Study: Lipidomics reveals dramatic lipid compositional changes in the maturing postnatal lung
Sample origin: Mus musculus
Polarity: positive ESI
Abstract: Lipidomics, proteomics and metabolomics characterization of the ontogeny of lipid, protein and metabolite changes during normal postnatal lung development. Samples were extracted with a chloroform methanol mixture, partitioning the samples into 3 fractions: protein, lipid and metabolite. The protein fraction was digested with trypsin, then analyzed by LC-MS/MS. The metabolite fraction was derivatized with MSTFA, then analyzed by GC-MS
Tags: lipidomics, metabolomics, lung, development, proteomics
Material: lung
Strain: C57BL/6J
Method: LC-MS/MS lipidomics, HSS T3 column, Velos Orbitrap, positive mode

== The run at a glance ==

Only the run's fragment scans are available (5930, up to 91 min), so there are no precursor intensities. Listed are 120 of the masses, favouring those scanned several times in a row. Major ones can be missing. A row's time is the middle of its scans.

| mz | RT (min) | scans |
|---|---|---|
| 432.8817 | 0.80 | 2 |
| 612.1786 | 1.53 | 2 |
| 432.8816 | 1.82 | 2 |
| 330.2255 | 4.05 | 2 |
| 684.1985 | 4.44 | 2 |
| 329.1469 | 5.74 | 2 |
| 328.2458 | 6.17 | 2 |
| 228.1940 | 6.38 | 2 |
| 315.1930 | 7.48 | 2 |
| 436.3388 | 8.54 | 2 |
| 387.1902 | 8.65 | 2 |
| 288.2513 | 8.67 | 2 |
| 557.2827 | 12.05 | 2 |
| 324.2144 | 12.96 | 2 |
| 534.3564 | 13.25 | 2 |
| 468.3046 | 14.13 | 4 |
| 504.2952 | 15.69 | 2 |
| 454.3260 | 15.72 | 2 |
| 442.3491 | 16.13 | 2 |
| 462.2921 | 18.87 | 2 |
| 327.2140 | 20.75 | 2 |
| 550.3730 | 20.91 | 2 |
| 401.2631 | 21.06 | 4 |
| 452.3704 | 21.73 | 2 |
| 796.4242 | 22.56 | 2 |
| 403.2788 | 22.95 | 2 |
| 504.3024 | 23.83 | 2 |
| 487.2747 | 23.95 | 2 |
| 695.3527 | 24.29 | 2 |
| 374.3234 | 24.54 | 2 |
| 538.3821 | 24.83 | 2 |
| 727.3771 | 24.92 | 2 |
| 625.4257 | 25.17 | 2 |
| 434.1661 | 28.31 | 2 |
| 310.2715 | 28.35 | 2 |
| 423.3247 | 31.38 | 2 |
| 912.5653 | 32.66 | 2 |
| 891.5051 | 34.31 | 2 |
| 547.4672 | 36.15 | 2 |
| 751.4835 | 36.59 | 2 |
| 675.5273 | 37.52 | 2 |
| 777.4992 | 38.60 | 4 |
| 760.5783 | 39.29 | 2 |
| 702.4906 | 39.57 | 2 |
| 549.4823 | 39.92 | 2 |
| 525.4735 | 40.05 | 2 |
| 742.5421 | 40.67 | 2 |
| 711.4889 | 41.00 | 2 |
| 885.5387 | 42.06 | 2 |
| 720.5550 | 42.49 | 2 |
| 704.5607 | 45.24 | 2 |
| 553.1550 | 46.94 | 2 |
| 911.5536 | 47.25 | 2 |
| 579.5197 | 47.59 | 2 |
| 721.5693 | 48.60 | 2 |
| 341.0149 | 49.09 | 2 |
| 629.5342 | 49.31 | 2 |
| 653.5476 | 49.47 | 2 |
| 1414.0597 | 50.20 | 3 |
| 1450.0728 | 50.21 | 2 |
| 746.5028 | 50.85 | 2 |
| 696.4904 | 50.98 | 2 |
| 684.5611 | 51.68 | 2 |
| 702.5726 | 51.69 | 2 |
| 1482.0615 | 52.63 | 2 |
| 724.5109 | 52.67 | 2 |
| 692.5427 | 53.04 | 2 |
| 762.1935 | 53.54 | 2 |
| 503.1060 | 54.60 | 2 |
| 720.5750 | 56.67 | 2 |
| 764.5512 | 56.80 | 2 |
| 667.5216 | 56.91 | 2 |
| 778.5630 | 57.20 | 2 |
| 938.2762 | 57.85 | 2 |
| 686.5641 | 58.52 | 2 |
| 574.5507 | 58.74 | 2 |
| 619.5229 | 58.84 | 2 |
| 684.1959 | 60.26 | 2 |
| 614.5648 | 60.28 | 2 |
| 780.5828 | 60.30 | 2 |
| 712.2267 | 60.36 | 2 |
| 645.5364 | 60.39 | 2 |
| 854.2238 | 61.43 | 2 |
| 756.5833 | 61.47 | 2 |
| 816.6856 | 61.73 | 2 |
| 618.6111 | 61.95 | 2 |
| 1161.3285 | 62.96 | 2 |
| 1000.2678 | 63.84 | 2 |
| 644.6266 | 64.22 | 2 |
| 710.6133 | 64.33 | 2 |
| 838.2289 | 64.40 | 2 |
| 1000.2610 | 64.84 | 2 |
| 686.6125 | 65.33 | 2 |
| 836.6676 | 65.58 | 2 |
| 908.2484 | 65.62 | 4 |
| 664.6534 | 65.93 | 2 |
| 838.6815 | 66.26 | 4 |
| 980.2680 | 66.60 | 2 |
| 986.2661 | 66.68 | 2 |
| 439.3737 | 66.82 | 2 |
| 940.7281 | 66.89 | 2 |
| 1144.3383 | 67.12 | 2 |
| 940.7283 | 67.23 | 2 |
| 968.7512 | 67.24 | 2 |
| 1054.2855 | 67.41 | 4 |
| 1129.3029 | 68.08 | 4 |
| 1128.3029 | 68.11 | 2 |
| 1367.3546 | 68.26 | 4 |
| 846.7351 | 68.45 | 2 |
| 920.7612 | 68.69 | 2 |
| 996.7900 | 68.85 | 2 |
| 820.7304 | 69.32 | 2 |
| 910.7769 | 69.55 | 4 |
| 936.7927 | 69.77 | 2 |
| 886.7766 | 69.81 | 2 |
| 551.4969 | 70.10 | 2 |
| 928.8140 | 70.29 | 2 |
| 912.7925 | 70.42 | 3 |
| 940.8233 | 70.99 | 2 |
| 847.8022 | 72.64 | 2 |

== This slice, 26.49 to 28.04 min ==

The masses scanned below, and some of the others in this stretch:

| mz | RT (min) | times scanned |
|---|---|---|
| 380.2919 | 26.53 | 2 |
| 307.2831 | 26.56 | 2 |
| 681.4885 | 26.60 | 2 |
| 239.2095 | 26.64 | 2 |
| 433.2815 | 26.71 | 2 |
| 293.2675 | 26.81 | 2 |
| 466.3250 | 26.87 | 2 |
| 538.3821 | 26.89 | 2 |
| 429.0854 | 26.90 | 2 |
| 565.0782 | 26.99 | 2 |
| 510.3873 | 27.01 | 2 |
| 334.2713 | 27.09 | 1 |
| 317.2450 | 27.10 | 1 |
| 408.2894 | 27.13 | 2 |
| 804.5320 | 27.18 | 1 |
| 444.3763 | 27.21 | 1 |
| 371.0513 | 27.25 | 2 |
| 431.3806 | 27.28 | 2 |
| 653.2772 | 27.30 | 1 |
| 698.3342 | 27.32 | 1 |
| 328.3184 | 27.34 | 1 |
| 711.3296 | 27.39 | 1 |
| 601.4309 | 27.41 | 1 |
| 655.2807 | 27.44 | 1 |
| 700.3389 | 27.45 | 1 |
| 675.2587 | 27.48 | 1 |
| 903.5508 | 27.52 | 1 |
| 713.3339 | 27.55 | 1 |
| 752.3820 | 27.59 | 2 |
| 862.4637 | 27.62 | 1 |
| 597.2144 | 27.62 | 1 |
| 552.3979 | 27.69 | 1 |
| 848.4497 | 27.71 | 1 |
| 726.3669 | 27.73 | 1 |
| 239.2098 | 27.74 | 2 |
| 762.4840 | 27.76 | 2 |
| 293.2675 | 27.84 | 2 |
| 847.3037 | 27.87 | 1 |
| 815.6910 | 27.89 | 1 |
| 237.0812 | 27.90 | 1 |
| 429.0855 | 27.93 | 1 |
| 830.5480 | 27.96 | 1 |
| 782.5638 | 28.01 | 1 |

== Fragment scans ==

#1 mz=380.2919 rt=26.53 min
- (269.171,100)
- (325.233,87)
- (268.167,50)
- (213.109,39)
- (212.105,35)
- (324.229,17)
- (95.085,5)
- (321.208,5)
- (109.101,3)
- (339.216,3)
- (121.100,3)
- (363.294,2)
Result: Mass differences fit C4H8 to 324.229. Composition C26H38NO+; not identified further. This scan alone may not settle the call. Much of the strong signal is not assigned to this ion.

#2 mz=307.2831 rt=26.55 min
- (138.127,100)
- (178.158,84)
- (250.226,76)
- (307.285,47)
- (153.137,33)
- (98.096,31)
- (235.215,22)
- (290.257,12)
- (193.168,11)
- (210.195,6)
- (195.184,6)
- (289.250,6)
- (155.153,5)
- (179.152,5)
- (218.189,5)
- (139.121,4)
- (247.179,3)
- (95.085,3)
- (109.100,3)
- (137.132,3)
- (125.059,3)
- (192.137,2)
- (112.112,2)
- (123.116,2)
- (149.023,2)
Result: Mass differences fit NH3 to 290.257. Assigned product ions: 250.226 C15H28N3+, 178.158 C12H20N+, 138.127 C9H16N+. C18H35N4+; most likely C18H34N4 as [M+H]+. No structure assigned. (p = 0.99).
Possible structures for C18H34N4 [M+H]+ (probability):
CC1(C)CC(=NN=C2CC(C)(C)NC(C)(C)C2)CC(C)(C)N1, p=22%
CCC1CC(=NN=C2CC(C)(C)NC(C)(C)C2)CC(C)(C)N1, p=9%
other, p=69%

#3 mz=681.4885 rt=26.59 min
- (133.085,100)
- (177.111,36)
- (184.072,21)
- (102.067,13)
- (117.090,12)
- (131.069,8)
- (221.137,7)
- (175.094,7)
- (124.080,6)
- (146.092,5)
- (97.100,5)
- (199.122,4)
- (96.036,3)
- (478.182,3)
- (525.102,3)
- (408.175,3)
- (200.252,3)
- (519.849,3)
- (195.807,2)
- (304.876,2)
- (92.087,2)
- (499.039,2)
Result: By mass alone: 133.085 C6H13O3+, 117.090 C6H13O2+. Often a marker: 133.085 (polyethylene glycol unit); isomers are possible.

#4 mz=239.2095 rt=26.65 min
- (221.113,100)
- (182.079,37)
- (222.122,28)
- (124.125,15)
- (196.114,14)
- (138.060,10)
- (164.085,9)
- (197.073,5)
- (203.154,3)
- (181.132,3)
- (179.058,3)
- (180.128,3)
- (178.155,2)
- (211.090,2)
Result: Composition C14H27N2O+; not identified further. This scan alone may not settle the call. Much of the strong signal is not assigned to this ion.

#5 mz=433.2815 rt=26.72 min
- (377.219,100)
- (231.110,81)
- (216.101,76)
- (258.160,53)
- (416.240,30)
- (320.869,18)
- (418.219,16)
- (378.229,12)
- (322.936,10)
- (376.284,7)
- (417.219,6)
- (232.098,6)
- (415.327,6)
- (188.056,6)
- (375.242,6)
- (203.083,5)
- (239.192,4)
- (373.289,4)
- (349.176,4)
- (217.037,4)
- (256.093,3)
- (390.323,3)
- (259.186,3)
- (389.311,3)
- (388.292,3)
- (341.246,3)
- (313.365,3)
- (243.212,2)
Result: Candidate ion formulas, none certain: C28H37N2O2+, score 0.54. The first would be C28H36N2O2 as [M+H]+. Assuming C28H37N2O2+: fragment formulas: 377.219 C24H29N2O2+, 231.110 C13H15N2O2+.

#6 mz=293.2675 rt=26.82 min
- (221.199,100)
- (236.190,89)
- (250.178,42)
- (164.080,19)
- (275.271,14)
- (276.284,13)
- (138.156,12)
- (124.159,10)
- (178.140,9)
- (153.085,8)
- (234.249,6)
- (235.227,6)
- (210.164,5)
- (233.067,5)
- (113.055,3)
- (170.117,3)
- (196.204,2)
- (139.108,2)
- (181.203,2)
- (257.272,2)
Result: Composition C17H33N4+; not identified further. This scan alone may not settle the call. Much of the strong signal is not assigned to this ion.

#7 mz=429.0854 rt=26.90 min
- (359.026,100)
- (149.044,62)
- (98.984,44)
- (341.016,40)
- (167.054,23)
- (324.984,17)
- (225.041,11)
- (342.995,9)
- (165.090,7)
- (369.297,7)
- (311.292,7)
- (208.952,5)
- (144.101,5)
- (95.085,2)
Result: Reads as siloxane background ion. (p = 0.95)

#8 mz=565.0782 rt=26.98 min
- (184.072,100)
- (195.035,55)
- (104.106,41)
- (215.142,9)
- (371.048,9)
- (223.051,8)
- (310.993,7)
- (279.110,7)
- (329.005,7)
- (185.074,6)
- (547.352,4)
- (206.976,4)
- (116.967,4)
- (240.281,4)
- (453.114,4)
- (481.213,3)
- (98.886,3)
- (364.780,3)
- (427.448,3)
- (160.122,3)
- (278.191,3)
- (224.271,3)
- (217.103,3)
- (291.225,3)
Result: Tentative composition C16H27N2O16P2+. This scan alone may not settle the call. (p = 0.71).
Possible structures for C16H26N2O16P2 [M+H]+ (probability):
dTDP-D-glucose, Cc1cn(C2CC(O)C(COP(=O)(O)OP(=O)(O)OC3OC(CO)C(O)C(O)C3O)O2)c(=O)[nH]c1=O, p=24%
TDP-rhamnose, Cc1cn(C2OC(COP(=O)(O)OP(=O)(O)OC3OC(C)C(O)C(O)C3O)C(O)C2O)c(=O)[nH]c1=O, p=3%
other, p=73%

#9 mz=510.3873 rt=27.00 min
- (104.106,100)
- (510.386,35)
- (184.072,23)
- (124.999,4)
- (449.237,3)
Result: Fragments: 184.072 C5H15NO4P+, 104.106 C5H14NO+. Probably LPC O-18:0, C26H56NO6P, as [M+H]+. (p = 0.75)

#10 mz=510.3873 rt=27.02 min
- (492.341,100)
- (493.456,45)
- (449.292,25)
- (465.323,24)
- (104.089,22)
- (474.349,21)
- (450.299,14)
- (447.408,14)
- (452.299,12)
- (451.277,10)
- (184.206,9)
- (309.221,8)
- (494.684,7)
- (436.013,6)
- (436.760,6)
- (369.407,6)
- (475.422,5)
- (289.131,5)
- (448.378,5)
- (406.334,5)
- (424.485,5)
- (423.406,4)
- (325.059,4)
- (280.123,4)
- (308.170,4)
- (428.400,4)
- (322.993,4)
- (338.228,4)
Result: Tentative composition C26H57NO6P+. Much of the strong signal is not assigned to this ion.

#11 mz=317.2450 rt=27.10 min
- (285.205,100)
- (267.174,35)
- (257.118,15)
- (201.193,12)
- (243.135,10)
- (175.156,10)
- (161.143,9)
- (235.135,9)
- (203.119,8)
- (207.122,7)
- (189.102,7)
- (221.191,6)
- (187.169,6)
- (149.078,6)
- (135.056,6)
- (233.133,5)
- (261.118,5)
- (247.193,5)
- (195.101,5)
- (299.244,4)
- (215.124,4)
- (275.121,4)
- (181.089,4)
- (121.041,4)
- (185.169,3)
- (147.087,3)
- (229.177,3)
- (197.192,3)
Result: Tentative composition C21H33O2+. This ion alone may not settle the call. Much of the strong signal is not assigned to this ion.

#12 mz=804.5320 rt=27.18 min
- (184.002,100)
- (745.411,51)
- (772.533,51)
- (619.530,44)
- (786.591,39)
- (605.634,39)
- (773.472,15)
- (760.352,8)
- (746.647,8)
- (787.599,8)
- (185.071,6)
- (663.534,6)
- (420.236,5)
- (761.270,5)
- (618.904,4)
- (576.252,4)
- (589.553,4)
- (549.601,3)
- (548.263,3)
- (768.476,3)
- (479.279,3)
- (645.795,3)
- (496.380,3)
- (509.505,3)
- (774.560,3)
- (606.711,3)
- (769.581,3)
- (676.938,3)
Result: Tentative composition C42H79NO11P+. Much of the strong signal is not assigned to this ion.

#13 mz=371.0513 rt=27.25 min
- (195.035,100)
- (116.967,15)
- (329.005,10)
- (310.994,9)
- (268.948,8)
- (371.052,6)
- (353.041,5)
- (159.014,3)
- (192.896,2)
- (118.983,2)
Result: Reads as metal adduct ion. (p = 0.78)

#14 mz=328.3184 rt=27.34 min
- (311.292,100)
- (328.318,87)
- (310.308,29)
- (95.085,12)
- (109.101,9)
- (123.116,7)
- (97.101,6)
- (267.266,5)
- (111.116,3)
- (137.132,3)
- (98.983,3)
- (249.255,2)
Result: Mass differences fit NH3 to 311.292, H2O to 310.308. Peaks explained: 311.292 C20H39O2+, 310.308 C20H40NO+, 95.085 C7H11+. [M+H]+ of C20H41NO2; probably NAE 18:0, CCCCCCCCCCCCCCCCCC(=O)NCCO or a near isomer. (p = 0.70)

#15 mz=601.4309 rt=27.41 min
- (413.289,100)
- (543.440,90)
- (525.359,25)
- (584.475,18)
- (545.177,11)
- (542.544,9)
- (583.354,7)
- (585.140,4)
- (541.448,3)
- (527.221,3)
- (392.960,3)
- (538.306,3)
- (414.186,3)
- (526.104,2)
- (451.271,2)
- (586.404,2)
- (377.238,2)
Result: Candidate ion formulas, none certain: C39H57N2O3+, score 0.35.

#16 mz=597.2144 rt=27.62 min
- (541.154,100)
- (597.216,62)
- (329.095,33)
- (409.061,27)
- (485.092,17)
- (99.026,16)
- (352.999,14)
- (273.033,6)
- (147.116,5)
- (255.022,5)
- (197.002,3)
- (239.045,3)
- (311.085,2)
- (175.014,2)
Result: Mass differences fit C4H8 to 541.154. By mass alone: 147.116 C11H15+.

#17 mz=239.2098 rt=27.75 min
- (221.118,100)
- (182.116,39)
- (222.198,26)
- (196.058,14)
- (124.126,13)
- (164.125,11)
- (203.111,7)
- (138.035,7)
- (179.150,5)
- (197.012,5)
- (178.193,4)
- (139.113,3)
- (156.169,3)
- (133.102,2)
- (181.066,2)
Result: Composition C14H27N2O+; not identified further. This scan alone may not settle the call. Much of the strong signal is not assigned to this ion.

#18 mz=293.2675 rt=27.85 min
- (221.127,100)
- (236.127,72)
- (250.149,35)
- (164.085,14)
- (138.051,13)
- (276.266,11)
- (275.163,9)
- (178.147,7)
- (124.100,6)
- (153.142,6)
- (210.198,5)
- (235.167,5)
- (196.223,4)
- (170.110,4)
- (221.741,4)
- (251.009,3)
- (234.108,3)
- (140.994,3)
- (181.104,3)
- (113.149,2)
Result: Composition C17H33N4+; not identified further. This scan alone may not settle the call. Much of the strong signal is not assigned to this ion.

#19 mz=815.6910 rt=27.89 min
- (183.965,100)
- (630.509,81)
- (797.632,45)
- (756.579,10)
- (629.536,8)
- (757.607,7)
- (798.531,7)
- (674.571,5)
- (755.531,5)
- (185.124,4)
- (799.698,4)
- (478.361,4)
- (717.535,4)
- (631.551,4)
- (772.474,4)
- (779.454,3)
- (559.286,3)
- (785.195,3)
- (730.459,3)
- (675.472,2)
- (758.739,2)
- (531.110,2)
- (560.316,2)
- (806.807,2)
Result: Tentative composition C47H96N2O6P+. This scan alone may not settle the call.

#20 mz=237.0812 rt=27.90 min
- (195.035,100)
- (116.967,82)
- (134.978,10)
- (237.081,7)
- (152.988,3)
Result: Reads as inorganic or metal-containing ion. (p = 0.93)

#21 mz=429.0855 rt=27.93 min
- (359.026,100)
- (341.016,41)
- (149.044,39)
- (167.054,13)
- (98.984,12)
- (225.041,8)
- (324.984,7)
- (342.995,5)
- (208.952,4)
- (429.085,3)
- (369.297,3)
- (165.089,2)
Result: Reads as siloxane background ion. (p = 0.95)

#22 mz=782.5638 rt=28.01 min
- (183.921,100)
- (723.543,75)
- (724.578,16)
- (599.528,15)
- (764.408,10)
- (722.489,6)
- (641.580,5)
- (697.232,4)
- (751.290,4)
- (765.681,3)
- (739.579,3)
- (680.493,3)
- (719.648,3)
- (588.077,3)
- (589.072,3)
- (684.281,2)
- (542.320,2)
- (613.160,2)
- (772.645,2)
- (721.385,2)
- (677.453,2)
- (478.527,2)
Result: Tentative composition C44H81NO8P+. Much of the strong signal is not assigned to this ion.

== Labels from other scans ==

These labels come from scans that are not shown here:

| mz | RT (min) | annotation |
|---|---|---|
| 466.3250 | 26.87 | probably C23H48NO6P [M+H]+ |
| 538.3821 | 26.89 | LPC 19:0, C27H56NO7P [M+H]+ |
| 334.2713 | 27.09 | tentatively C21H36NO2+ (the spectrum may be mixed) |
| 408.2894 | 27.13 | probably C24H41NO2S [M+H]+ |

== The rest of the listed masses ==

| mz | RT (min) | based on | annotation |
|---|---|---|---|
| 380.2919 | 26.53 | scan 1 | probably C26H38NO+ (the spectrum may be mixed) |
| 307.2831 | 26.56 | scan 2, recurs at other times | probably C18H34N4 [M+H]+ (perhaps background, or a peak's tail) |
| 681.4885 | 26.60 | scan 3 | unassigned |
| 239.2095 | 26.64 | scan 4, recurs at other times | probably C14H27N2O+ (the spectrum may be mixed) (perhaps background, or a peak's tail) |
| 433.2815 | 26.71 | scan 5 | unassigned |
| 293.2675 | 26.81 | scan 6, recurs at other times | probably C17H33N4+ (the spectrum may be mixed) (perhaps background, or a peak's tail) |
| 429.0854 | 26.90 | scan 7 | probably a siloxane background ion |
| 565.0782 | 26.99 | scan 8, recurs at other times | tentatively C16H27N2O16P2+ (perhaps background, or a peak's tail) |
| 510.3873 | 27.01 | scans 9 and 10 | likely LPC O-18:0, C26H56NO6P [M+H]+ |
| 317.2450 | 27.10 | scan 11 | tentatively C21H33O2+ (the spectrum may be mixed) |
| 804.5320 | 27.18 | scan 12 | tentatively C42H79NO11P+ (the spectrum may be mixed) |
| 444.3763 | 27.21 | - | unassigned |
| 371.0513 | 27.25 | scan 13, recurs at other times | probably a metal adduct ion (perhaps background, or a peak's tail) |
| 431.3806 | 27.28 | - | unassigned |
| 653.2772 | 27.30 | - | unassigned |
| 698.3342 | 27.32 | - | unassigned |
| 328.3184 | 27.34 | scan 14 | likely NAE 18:0 or an isomer, C20H41NO2 [M+H]+ |
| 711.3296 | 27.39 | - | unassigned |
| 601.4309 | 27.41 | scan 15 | unassigned |
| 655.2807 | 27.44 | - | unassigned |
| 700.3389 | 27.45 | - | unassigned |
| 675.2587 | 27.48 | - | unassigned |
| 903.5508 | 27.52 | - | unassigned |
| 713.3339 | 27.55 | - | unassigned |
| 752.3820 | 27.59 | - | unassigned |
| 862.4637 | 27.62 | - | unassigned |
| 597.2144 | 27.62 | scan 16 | unassigned |
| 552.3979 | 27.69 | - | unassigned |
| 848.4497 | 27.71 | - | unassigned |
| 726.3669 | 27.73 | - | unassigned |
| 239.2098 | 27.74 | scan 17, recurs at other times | probably C14H27N2O+ (the spectrum may be mixed) (perhaps background, or a peak's tail) |
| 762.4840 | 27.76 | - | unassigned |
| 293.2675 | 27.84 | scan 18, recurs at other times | probably C17H33N4+ (the spectrum may be mixed) (perhaps background, or a peak's tail) |
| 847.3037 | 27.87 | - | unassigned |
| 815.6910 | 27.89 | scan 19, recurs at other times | tentatively C47H96N2O6P+ (perhaps background, or a peak's tail) |
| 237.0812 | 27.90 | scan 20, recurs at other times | probably an inorganic or metal-containing ion (perhaps background, or a peak's tail) |
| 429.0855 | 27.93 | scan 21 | probably a siloxane background ion |
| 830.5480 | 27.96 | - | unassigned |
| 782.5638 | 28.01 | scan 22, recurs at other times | tentatively C44H81NO8P+ (the spectrum may be mixed) (perhaps background, or a peak's tail) |